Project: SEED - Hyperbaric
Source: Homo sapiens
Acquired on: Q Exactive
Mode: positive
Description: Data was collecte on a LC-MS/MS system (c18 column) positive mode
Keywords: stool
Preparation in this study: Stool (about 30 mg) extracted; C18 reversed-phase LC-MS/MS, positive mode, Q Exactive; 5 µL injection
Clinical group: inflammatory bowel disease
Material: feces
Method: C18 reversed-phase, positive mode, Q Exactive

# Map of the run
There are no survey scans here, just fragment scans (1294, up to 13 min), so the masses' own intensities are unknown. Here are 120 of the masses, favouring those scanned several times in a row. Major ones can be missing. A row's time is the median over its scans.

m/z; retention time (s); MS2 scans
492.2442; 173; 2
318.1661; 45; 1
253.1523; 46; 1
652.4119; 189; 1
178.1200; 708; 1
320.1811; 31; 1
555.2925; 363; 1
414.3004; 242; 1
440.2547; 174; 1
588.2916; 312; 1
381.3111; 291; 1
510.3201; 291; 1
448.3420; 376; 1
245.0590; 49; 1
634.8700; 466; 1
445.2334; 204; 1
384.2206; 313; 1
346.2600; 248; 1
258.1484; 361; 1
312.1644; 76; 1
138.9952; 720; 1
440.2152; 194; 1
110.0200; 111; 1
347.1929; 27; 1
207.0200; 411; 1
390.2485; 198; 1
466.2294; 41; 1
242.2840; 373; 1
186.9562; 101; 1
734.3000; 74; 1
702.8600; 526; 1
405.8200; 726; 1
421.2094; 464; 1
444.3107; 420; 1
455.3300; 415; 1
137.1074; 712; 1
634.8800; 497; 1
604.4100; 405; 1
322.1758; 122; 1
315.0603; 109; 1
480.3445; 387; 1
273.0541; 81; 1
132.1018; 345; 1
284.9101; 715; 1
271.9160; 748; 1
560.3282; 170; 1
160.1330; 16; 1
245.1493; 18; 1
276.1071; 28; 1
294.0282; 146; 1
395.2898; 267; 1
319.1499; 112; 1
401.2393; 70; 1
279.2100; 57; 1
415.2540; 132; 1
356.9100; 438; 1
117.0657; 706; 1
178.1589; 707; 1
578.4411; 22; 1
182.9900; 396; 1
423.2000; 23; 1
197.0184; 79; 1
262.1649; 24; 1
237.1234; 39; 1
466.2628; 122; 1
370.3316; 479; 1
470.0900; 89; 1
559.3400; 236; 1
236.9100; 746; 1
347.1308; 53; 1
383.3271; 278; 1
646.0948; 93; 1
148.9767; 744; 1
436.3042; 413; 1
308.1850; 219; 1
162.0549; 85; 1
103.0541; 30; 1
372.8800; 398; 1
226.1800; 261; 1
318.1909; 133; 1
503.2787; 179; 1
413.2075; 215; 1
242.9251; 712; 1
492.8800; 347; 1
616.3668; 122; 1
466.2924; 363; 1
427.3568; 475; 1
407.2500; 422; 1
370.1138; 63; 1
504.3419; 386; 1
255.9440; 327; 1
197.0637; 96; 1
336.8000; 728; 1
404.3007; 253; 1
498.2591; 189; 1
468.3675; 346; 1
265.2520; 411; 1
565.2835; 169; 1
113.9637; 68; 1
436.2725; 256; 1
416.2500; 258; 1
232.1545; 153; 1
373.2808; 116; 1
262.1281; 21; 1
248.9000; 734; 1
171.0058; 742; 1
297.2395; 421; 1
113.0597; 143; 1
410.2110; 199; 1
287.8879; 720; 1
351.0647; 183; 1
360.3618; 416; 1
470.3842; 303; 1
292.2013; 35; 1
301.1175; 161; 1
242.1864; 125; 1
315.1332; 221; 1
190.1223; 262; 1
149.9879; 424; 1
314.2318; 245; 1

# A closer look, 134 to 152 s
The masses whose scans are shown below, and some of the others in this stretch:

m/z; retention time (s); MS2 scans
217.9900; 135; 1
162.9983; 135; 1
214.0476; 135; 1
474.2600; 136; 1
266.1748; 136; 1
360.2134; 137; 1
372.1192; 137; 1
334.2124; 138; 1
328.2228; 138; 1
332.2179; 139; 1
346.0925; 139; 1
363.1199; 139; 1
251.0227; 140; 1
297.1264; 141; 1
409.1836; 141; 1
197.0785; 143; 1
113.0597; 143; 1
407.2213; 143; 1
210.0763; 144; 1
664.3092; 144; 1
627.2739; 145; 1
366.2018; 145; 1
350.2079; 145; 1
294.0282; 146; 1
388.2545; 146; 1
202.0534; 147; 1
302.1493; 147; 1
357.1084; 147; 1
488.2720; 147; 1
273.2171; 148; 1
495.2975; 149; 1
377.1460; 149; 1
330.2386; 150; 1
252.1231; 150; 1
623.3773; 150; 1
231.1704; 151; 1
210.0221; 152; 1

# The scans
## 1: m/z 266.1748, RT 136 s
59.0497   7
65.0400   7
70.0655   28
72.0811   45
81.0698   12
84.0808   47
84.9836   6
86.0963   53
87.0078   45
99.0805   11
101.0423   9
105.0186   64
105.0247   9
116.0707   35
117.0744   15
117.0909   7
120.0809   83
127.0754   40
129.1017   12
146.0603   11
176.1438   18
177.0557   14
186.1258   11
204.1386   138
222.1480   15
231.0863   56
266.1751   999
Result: Ion C15H24NO3+, likely [M+H]+ of C15H23NO3; structure open. Confidence 0.84.
Ranked candidates for C15H23NO3 [M+H]+: oxprenolol, C=CCOc1ccccc1OCC(O)CNC(C)C, p=30% | none of these, p=70%
Peak assignments: m/z 59.0497 C3H7O+ | m/z 70.0655 C4H8N+ (loss of C11H16O3) | m/z 72.0811 C4H10N+ (loss of C11H14O3) | m/z 81.0698 C6H9+ (loss of C9H15NO3) | m/z 84.0808 C5H10N+ (loss of C10H14O3) | m/z 86.0963 C5H12N+ (loss of C10H12O3) | m/z 87.0078 C3H3O3+ (loss of C12H21N) | m/z 99.0805 C6H11O+ (loss of C9H13NO2) | m/z 116.0707 C5H10NO2+ (loss of C10H14O) | m/z 117.0909 C6H13O2+ (loss of C9H11NO) | m/z 120.0809 C8H10N+ (loss of C7H14O3) | m/z 127.0754 C7H11O2+ (loss of C8H13NO) | m/z 146.0603 C9H8NO+ | m/z 176.1438 C12H18N+ (loss of C3H6O3) | m/z 204.1386 C13H18NO+ (loss of C2H6O2) | m/z 222.1480 C13H20NO2+ (loss of C2H4O) | m/z 266.1751 C15H24NO3+ precursor

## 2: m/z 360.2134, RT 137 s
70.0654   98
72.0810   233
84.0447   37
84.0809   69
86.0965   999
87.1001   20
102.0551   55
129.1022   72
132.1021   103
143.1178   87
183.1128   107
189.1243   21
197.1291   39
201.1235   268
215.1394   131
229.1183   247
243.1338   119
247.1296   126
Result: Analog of Leu-Glu (CC(C)CC(N)C(=O)NC(CCC(=O)O)C(=O)O); mass difference +99.0684, +C5H9NO. (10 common, 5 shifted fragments) Formula C16H29N3O6, [M+H]+. Probably a valine-size residue added; the site is not known. The scaffold is a hypothesis.
Peak assignments: m/z 70.0654 C4H8N+ | m/z 72.0810 C4H10N+ | m/z 84.0447 C4H6NO+ | m/z 84.0809 C5H10N+ | m/z 86.0965 C5H12N+ | m/z 102.0551 C4H8NO2+ | m/z 129.1022 C6H13N2O+ | m/z 143.1178 C7H15N2O+ | m/z 183.1128 C9H15N2O2+ (loss of C7H15NO4) | m/z 201.1235 C9H17N2O3+ (loss of C7H13NO3) | m/z 215.1394 C10H19N2O3+ (loss of C6H11NO3) | m/z 229.1183 C10H17N2O4+ (loss of C6H13NO2) | m/z 243.1338 C11H19N2O4+ (loss of C5H11NO2) | m/z 247.1296 C10H19N2O5+ (loss of C6H11NO)

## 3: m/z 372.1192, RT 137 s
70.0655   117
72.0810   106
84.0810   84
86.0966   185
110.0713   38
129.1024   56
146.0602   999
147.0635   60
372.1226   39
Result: Candidate ion formulas, none certain: C18H18N3O6+, score 0.71. Top candidate: [M+H]+ of C18H17N3O6. Under C18H18N3O6+: fragment formulas: 146.0602 C9H8NO+, 84.0810 C5H10N+, 72.0810 C4H10N+, 70.0655 C4H8N+. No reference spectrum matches.

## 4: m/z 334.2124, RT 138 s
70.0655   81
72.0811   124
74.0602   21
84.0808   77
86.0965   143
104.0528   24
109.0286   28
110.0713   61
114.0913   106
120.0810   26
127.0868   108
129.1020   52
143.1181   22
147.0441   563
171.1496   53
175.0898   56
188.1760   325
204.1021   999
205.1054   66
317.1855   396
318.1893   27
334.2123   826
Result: Ion C18H28N3O3+, likely [M+H]+ of C18H27N3O3; structure open. Confidence 0.96.
Ranked candidates for C18H27N3O3 [M+H]+: CC(=O)NCCCCNCCCNC(=O)C=Cc1ccc(O)cc1 (in silico), p=12% | CC(=O)NCCCNCCCCNC(=O)C=Cc1ccc(O)cc1 (in silico), p=8% | none of these, p=80%
Peak assignments: m/z 70.0655 C4H8N+ | m/z 72.0811 C4H10N+ | m/z 84.0808 C5H10N+ | m/z 86.0965 C5H12N+ | m/z 110.0713 C5H8N3+ | m/z 114.0913 C6H12NO+ | m/z 127.0868 C6H11N2O+ | m/z 129.1020 C6H13N2O+ | m/z 147.0441 C9H7O2+ (loss of C9H21N3O) | m/z 171.1496 C9H19N2O+ (loss of C9H9NO2) | m/z 188.1760 C9H22N3O+ (loss of C9H6O2) | m/z 204.1021 C12H14NO2+ (loss of C6H14N2O) | m/z 317.1855 C18H25N2O3+ (loss of NH3) | m/z 334.2123 C18H28N3O3+ precursor

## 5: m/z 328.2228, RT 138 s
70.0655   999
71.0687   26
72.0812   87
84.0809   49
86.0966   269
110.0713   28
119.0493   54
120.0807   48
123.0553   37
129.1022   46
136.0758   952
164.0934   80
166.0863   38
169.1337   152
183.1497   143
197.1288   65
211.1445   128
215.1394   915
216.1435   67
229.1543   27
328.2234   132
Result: [M+H]+ of C16H29N3O4; a weak lead is Ile-Pro-Val, CCC(C)C(N)C(=O)N1CCCC1C(=O)NC(C(=O)O)C(C)C or something close to it. Confidence 0.52.
Peak assignments: m/z 70.0655 C4H8N+ | m/z 72.0812 C4H10N+ | m/z 84.0809 C5H10N+ | m/z 86.0966 C5H12N+ | m/z 119.0493 C8H7O+ | m/z 120.0807 C8H10N+ | m/z 129.1022 C6H13N2O+ (loss of C10H17NO3) | m/z 136.0758 C8H10NO+ (loss of C8H20N2O3) | m/z 169.1337 C9H17N2O+ (loss of C7H13NO3) | m/z 183.1497 C10H19N2O+ (loss of C6H11NO3) | m/z 197.1288 C10H17N2O2+ (loss of C6H13NO2) | m/z 211.1445 C11H19N2O2+ (loss of C5H11NO2) | m/z 215.1394 C10H19N2O3+ (loss of C6H11NO) | m/z 328.2234 C16H30N3O4+ precursor

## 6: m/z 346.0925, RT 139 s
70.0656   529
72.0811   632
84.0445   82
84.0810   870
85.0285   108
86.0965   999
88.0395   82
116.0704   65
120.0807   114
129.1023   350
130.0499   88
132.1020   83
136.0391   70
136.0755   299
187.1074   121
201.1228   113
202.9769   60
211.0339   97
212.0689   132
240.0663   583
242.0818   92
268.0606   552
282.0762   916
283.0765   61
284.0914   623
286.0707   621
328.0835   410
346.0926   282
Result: Formula only (level 4): ion C17H16NO7+; adduct uncertain.
Peak assignments: m/z 70.0656 C4H8N+ | m/z 84.0445 C4H6NO+ | m/z 84.0810 C5H10N+ | m/z 85.0285 C4H5O2+ | m/z 88.0395 C3H6NO2+ | m/z 116.0704 C5H10NO2+ | m/z 120.0807 C8H10N+ | m/z 130.0499 C5H8NO3+ | m/z 136.0391 C7H6NO2+ | m/z 136.0755 C8H10NO+ | m/z 212.0689 C10H12O5+• | m/z 240.0663 C14H10NO3+ (loss of C3H6O4) | m/z 242.0818 C14H12NO3+ (loss of C3H4O4) | m/z 268.0606 C15H10NO4+ (loss of C2H6O3) | m/z 282.0762 C16H12NO4+ (loss of CH2O2 + H2O) | m/z 284.0914 C16H14NO4+ (loss of CH2O3) | m/z 286.0707 C15H12NO5+ (loss of C2H4O2) | m/z 346.0926 C17H16NO7+ precursor

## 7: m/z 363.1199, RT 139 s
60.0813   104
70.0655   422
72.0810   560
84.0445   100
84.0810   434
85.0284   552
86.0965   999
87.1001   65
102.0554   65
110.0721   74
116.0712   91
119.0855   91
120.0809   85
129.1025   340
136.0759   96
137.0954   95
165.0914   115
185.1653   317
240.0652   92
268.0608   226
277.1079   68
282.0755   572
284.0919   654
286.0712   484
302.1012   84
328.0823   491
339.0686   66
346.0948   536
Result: Precursor loses NH3 to 346.0948, H2O + NH3 to 328.0823. Low-mass fragments fit 165.0914 C10H13O2+, 136.0759 C8H10NO+, 129.1025 C6H13N2O+, 120.0809 C8H10N+, 119.0855 C9H11+, 116.0712 C5H10NO2+, 102.0554 C4H8NO2+, 86.0965 C5H12N+, 85.0284 C4H5O2+, 84.0810 C5H10N+, 84.0445 C4H6NO+, 72.0810 C4H10N+, 70.0655 C4H8N+, 60.0813 C3H10N+. Often a marker: 86.0965 (leucine or isoleucine immonium), 85.0284 (the acylcarnitine marker), 84.0810 (lysine or pipecolate immonium); isomers are possible. No confident formula. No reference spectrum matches.

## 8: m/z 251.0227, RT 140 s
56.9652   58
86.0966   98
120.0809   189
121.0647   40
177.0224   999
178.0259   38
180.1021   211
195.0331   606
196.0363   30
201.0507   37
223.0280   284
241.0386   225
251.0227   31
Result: Likely calcium adduct ion: CaC10H11O5+. Confidence 0.95.

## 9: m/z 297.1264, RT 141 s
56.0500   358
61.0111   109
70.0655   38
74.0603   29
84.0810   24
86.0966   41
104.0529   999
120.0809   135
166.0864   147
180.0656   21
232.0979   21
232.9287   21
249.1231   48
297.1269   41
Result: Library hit: H-Met-Phe-OH; C14H20N2O3S; [M+H]+; CSCCC(N)C(=O)NC(Cc1ccccc1)C(=O)O. (Organic acids and derivatives > Carboxylic acids and derivatives).
Peak assignments: m/z 56.0500 C3H6N+ | m/z 61.0111 C2H5S+ | m/z 70.0655 C4H8N+ | m/z 74.0603 C3H8NO+ | m/z 84.0810 C5H10N+ | m/z 86.0966 C5H12N+ | m/z 104.0529 C4H10NS+ (*C(N)CCSC) | m/z 120.0809 C8H10N+ phenylalanine immonium | m/z 166.0864 C9H12NO2+ (*NC(Cc1ccccc1)C(=O)O) | m/z 249.1231 C13H17N2O3+ (loss of CH4S) | m/z 297.1269 C14H21N2O3S+ precursor

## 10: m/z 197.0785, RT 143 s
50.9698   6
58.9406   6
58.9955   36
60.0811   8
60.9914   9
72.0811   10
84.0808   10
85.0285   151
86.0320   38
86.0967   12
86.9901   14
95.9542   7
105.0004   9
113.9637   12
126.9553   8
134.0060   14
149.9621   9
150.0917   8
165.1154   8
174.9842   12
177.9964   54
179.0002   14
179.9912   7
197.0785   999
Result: Low-mass fragments fit 85.0285 C4H5O2+, 60.0811 C3H10N+. Often a marker: 85.0285 (the acylcarnitine marker); isomers are possible. No confident formula. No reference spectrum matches.

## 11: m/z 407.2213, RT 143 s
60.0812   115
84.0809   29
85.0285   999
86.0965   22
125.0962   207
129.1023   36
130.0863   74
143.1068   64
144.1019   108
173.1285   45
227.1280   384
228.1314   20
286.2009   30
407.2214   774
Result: Ion C18H35N2O6S+, likely [M+H]+ of C18H34N2O6S; structure open. Confidence 0.92.
Ranked candidates for C18H34N2O6S [M+H]+: CCCCCC(CC(=O)OC(CC(=O)[O-])C[N+](C)(C)C)SCC(N)C(=O)O (in silico), p=19% | none of these, p=81%
Peak assignments: m/z 60.0812 C3H10N+ | m/z 85.0285 C4H5O2+ | m/z 125.0962 C8H13O+ | m/z 130.0863 C6H12NO2+ | m/z 143.1068 C8H15O2+ | m/z 144.1019 C7H14NO2+ | m/z 173.1285 C8H17N2O2+ | m/z 227.1280 C12H19O4+ (loss of C6H16N2O2S) | m/z 407.2214 C18H35N2O6S+ precursor

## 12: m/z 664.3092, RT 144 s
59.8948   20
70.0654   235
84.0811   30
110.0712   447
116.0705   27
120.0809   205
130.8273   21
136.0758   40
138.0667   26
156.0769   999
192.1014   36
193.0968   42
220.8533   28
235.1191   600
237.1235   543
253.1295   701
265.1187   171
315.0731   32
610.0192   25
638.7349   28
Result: Ion formula C33H42N7O8+; adduct and structure open. Confidence 0.98.
Peak assignments: m/z 70.0654 C4H8N+ | m/z 110.0712 C5H8N3+ | m/z 120.0809 C8H10N+ | m/z 136.0758 C8H10NO+ | m/z 156.0769 C6H10N3O2+ | m/z 193.0968 C10H13N2O2+ | m/z 235.1191 C11H15N4O2+ | m/z 237.1235 C12H17N2O3+ | m/z 253.1295 C11H17N4O3+ | m/z 265.1187 C13H17N2O4+

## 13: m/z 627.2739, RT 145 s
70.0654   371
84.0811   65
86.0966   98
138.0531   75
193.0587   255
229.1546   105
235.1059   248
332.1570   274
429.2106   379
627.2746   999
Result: Low-mass fragments fit 86.0966 C5H12N+, 84.0811 C5H10N+, 70.0654 C4H8N+. Often a marker: 86.0966 (leucine or isoleucine immonium), 84.0811 (lysine or pipecolate immonium), 70.0654 (proline immonium); isomers are possible. No confident formula. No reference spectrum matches.

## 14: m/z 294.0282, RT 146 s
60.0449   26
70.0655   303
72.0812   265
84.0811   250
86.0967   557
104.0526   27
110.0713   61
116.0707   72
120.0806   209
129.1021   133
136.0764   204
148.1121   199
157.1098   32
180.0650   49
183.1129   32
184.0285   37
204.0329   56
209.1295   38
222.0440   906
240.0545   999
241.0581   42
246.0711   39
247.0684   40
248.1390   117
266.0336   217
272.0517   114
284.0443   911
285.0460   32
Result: Precursor loses CO to 266.0336. Low-mass fragments fit 116.0707 C5H10NO2+, 86.0967 C5H12N+, 84.0811 C5H10N+, 72.0812 C4H10N+, 70.0655 C4H8N+. Often a marker: 86.0967 (leucine or isoleucine immonium), 84.0811 (lysine or pipecolate immonium), 70.0655 (proline immonium); isomers are possible. No confident formula. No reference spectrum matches.

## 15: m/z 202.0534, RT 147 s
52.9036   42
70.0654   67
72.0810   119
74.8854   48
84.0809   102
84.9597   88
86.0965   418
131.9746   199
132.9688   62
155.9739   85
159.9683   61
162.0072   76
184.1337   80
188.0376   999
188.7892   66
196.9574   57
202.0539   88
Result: Ion formula probably C8H12NO3S+. Confidence 0.58.
Peak assignments: m/z 70.0654 C4H8N+ (loss of C4H4O3S) | m/z 72.0810 C4H10N+ (loss of C4H2O3S) | m/z 84.0809 C5H10N+ (loss of C3H2O3S) | m/z 86.0965 C5H12N+ (loss of C3O3S) | m/z 131.9746 C3H2NO3S+ (loss of C5H10) | m/z 188.0376 C7H10NO3S+ (loss of CH2) | m/z 202.0539 C8H12NO3S+ precursor

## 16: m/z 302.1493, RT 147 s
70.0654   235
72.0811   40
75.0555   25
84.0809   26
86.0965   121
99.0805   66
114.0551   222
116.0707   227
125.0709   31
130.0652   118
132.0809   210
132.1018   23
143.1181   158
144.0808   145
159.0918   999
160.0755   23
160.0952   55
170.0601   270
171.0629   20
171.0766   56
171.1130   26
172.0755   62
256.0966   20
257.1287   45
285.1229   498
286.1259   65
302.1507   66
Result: [M+H]+ of C16H19N3O3. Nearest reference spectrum trp-pro, NC(Cc1c[nH]c2ccccc12)C(=O)N1CCCC1C(=O)O; the fit is partial, so an isomer is as likely.
Peak assignments: m/z 132.0809 C9H10N+ (loss of C7H10N2O3) | m/z 144.0808 C10H10N+ (loss of C6H10N2O3) | m/z 159.0918 C10H11N2+ (loss of C6H9NO3) | m/z 170.0601 C11H8NO+ (loss of C5H12N2O2) | m/z 257.1287 C15H17N2O2+ (loss of CH3NO) | m/z 285.1229 C16H17N2O3+ (loss of NH3) | m/z 302.1507 C16H20N3O3+ precursor

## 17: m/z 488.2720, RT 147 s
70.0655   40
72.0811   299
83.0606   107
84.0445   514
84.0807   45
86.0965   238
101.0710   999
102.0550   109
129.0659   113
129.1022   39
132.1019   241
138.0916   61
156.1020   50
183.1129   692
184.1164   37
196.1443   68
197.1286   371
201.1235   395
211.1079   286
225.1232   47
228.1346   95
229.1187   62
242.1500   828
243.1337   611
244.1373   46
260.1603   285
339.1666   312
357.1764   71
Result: Ion C21H38N5O8+, likely [M+H]+ of C21H37N5O8; structure open. Confidence 1.00.
Peak assignments: m/z 72.0811 C4H10N+ | m/z 83.0606 C4H7N2+ | m/z 84.0445 C4H6NO+ | m/z 84.0807 C5H10N+ | m/z 86.0965 C5H12N+ | m/z 101.0710 C4H9N2O+ | m/z 102.0550 C4H8NO2+ | m/z 129.0659 C5H9N2O2+ | m/z 132.1019 C6H14NO2+ | m/z 138.0916 C8H12NO+ | m/z 156.1020 C8H14NO2+ | m/z 183.1129 C9H15N2O2+ | m/z 196.1443 C10H18N3O+ | m/z 197.1286 C10H17N2O2+ | m/z 201.1235 C9H17N2O3+ | m/z 211.1079 C10H15N2O3+ | m/z 225.1232 C11H17N2O3+ | m/z 228.1346 C10H18N3O3+ | m/z 229.1187 C10H17N2O4+ | m/z 242.1500 C11H20N3O3+ | m/z 243.1337 C11H19N2O4+ | m/z 260.1603 C11H22N3O4+ | m/z 339.1666 C15H23N4O5+ (loss of C6H15NO3) | m/z 357.1764 C15H25N4O6+ (loss of C6H13NO2)

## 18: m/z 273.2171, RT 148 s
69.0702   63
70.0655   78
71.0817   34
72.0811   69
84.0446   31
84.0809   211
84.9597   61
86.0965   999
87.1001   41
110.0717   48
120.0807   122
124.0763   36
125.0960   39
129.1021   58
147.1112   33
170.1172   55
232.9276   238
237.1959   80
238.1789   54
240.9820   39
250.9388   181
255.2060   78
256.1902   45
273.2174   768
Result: Ion C14H29N2O3+, likely [M+H]+ of C14H28N2O3; structure open. Confidence 0.93. Likely class: Fatty Acyls.
Ranked candidates for C14H28N2O3 [M+H]+: NCCCCCNC(=O)CCCCCCCC(=O)O (in silico), p=20% | none of these, p=80%
Peak assignments: m/z 69.0702 C5H9+ | m/z 70.0655 C4H8N+ | m/z 72.0811 C4H10N+ | m/z 84.0809 C5H10N+ (loss of C9H19NO3) | m/z 86.0965 C5H12N+ (loss of C9H17NO3) | m/z 120.0807 C8H10N+ | m/z 129.1021 C6H13N2O+ (loss of C8H16O2) | m/z 170.1172 C9H16NO2+ (loss of C5H13NO) | m/z 237.1959 C14H25N2O+ (loss of 2 H2O) | m/z 255.2060 C14H27N2O2+ (loss of H2O) | m/z 256.1902 C14H26NO3+ (loss of NH3) | m/z 273.2174 C14H29N2O3+ precursor

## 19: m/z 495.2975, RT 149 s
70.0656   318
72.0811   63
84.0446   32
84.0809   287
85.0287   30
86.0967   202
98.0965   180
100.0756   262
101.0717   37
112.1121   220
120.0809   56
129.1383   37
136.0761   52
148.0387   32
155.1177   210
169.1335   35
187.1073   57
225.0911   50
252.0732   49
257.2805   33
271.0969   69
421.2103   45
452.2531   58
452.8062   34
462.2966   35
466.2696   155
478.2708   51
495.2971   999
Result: Ion C28H39N4O4+, likely [M+H]+ of C28H38N4O4; structure open. Confidence 0.90.
Ranked candidates for C28H38N4O4 [M+H]+: O=C1CC2NCCCNCCCCN(CCCN1)C(=O)CCc1ccc(O)c(c1)Oc1ccc2cc1 (in silico), p=13% | O=C1CC(c2ccc(O)cc2)NCCCNCCCCN(C(=O)C=Cc2ccc(O)cc2)CCCN1, p=3% | none of these, p=84%
Peak assignments: m/z 70.0656 C4H8N+ | m/z 72.0811 C4H10N+ | m/z 84.0446 C4H6NO+ | m/z 84.0809 C5H10N+ | m/z 85.0287 C4H5O2+ | m/z 86.0967 C5H12N+ | m/z 98.0965 C6H12N+ | m/z 100.0756 C5H10NO+ | m/z 101.0717 C4H9N2O+ | m/z 112.1121 C7H14N+ | m/z 120.0809 C8H10N+ | m/z 129.1383 C7H17N2+ | m/z 136.0761 C8H10NO+ | m/z 148.0387 C8H6NO2+ | m/z 155.1177 C8H15N2O+ | m/z 169.1335 C9H17N2O+ | m/z 187.1073 C8H15N2O3+ | m/z 225.0911 C15H13O2+ | m/z 452.2531 C26H34N3O4+ (loss of C2H5N) | m/z 466.2696 C27H36N3O4+ (loss of CH3N) | m/z 478.2708 C28H36N3O4+ (loss of NH3) | m/z 495.2971 C28H39N4O4+ precursor

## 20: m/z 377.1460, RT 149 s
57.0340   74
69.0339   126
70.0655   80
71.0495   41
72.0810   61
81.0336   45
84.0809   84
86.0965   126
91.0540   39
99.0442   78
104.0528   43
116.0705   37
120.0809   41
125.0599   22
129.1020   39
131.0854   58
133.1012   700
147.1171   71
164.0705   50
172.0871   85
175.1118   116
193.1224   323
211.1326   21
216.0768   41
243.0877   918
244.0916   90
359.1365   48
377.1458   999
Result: Tentatively Riboflavin, Cc1cc2nc3c(=O)[nH]c(=O)nc-3n(CC(O)C(O)C(O)CO)c2cc1C (C17H20N4O6, [M+H]+). This scan alone may not settle the call. Confidence 0.64.
Ranked candidates for C17H20N4O6 [M+H]+: Riboflavin, Cc1cc2nc3c(=O)[nH]c(=O)nc-3n(CC(O)C(O)C(O)CO)c2cc1C, p=64% | Cc1cc2nc3[nH]c(=O)n(CC(O)C(O)C(O)CO)c(=O)c3nc2cc1C, p=3% | none of these, p=33%
Peak assignments: m/z 57.0340 C3H5O+ | m/z 69.0339 C4H5O+ | m/z 70.0655 C4H8N+ | m/z 71.0495 C4H7O+ | m/z 72.0810 C4H10N+ | m/z 81.0336 C5H5O+ | m/z 84.0809 C5H10N+ | m/z 86.0965 C5H12N+ | m/z 91.0540 C7H7+ | m/z 99.0442 C5H7O2+ | m/z 120.0809 C8H10N+ | m/z 129.1020 C6H13N2O+ | m/z 131.0854 C10H11+ | m/z 133.1012 C10H13+ | m/z 147.1171 C11H15+ | m/z 164.0705 C9H10NO2+ | m/z 172.0871 C10H10N3+ | m/z 175.1118 C12H15O+ | m/z 193.1224 C12H17O2+ (loss of C5H4N4O4) | m/z 216.0768 C11H10N3O2+ (loss of C6H11NO4) | m/z 243.0877 C12H11N4O2+ (loss of C5H10O4) | m/z 377.1458 C17H21N4O6+ precursor

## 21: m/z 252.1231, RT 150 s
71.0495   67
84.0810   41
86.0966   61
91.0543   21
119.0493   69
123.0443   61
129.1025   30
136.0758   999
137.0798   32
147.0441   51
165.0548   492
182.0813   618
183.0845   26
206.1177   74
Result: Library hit: Tyr-C4:0; C13H17NO4; [M+H]+; CCCC(=O)NC(Cc1ccc(O)cc1)C(=O)O.
Peak assignments: m/z 71.0495 C4H7O+ (*C(=O)CCC) | m/z 91.0543 C7H7+ benzyl/tropylium | m/z 119.0493 C8H7O+ (loss of C5H11NO3) | m/z 123.0443 C7H7O2+ (loss of C6H11NO2) | m/z 136.0758 C8H10NO+ tyrosine immonium | m/z 147.0441 C9H7O2+ (loss of C4H11NO2) | m/z 165.0548 C9H9O3+ (*C(Cc1ccc(O)cc1)C(=O)O) | m/z 182.0813 C9H12NO3+ (*NC(Cc1ccc(O)cc1)C(=O)O) | m/z 206.1177 C12H16NO2+ (loss of CH2O2)

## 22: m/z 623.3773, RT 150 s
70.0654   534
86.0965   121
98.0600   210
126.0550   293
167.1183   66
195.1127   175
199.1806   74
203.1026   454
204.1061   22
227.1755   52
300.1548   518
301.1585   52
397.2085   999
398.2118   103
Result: Ion C30H51N6O8+, likely [M+H]+ of C30H50N6O8; structure open. Confidence 0.96. Likely class: Polypeptides.
Peak assignments: m/z 70.0654 C4H8N+ | m/z 86.0965 C5H12N+ | m/z 98.0600 C5H8NO+ | m/z 126.0550 C6H8NO2+ | m/z 167.1183 C9H15N2O+ | m/z 195.1127 C10H15N2O2+ | m/z 199.1806 C11H23N2O+ | m/z 203.1026 C8H15N2O4+ | m/z 227.1755 C12H23N2O2+ | m/z 300.1548 C13H22N3O5+ | m/z 397.2085 C18H29N4O6+

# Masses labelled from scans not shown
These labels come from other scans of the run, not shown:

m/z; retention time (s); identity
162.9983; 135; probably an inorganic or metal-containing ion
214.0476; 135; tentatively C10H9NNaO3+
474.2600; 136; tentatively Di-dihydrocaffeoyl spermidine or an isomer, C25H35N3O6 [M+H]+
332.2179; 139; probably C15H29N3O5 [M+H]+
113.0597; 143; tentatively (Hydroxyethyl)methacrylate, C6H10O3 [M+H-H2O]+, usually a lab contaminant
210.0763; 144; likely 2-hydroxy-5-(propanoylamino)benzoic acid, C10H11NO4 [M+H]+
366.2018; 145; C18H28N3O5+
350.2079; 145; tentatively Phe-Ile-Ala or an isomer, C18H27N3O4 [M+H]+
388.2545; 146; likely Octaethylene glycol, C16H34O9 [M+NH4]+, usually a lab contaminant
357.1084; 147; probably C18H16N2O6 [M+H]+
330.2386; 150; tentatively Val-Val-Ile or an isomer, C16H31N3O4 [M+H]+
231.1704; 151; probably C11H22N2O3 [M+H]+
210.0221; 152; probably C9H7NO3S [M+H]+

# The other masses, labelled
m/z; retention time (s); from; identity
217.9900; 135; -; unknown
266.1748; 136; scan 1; probably C15H23NO3 [M+H]+
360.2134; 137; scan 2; probably C16H29N3O6 [M+H]+
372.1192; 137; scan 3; unknown
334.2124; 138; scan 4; probably C18H27N3O3 [M+H]+
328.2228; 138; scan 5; tentatively Ile-Pro-Val or an isomer, C16H29N3O4 [M+H]+
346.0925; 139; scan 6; C17H16NO7+
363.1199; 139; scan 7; unknown
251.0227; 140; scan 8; probably a calcium adduct ion
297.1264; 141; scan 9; putatively H-Met-Phe-OH, C14H20N2O3S [M+H]+
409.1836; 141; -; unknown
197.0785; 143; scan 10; unknown
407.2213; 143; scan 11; probably C18H34N2O6S [M+H]+
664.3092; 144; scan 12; C33H42N7O8+
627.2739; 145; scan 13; unknown
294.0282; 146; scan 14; unknown
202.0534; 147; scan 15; tentatively C8H12NO3S+
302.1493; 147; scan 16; tentatively trp-pro or an isomer, C16H19N3O3 [M+H]+
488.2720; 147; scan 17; probably C21H37N5O8 [M+H]+
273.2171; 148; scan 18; probably C14H28N2O3 [M+H]+
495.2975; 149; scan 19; probably C28H38N4O4 [M+H]+
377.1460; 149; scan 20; tentatively Riboflavin, C17H20N4O6 [M+H]+
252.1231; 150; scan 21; putatively Tyr-C4:0, C13H17NO4 [M+H]+
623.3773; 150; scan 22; probably C30H50N6O8 [M+H]+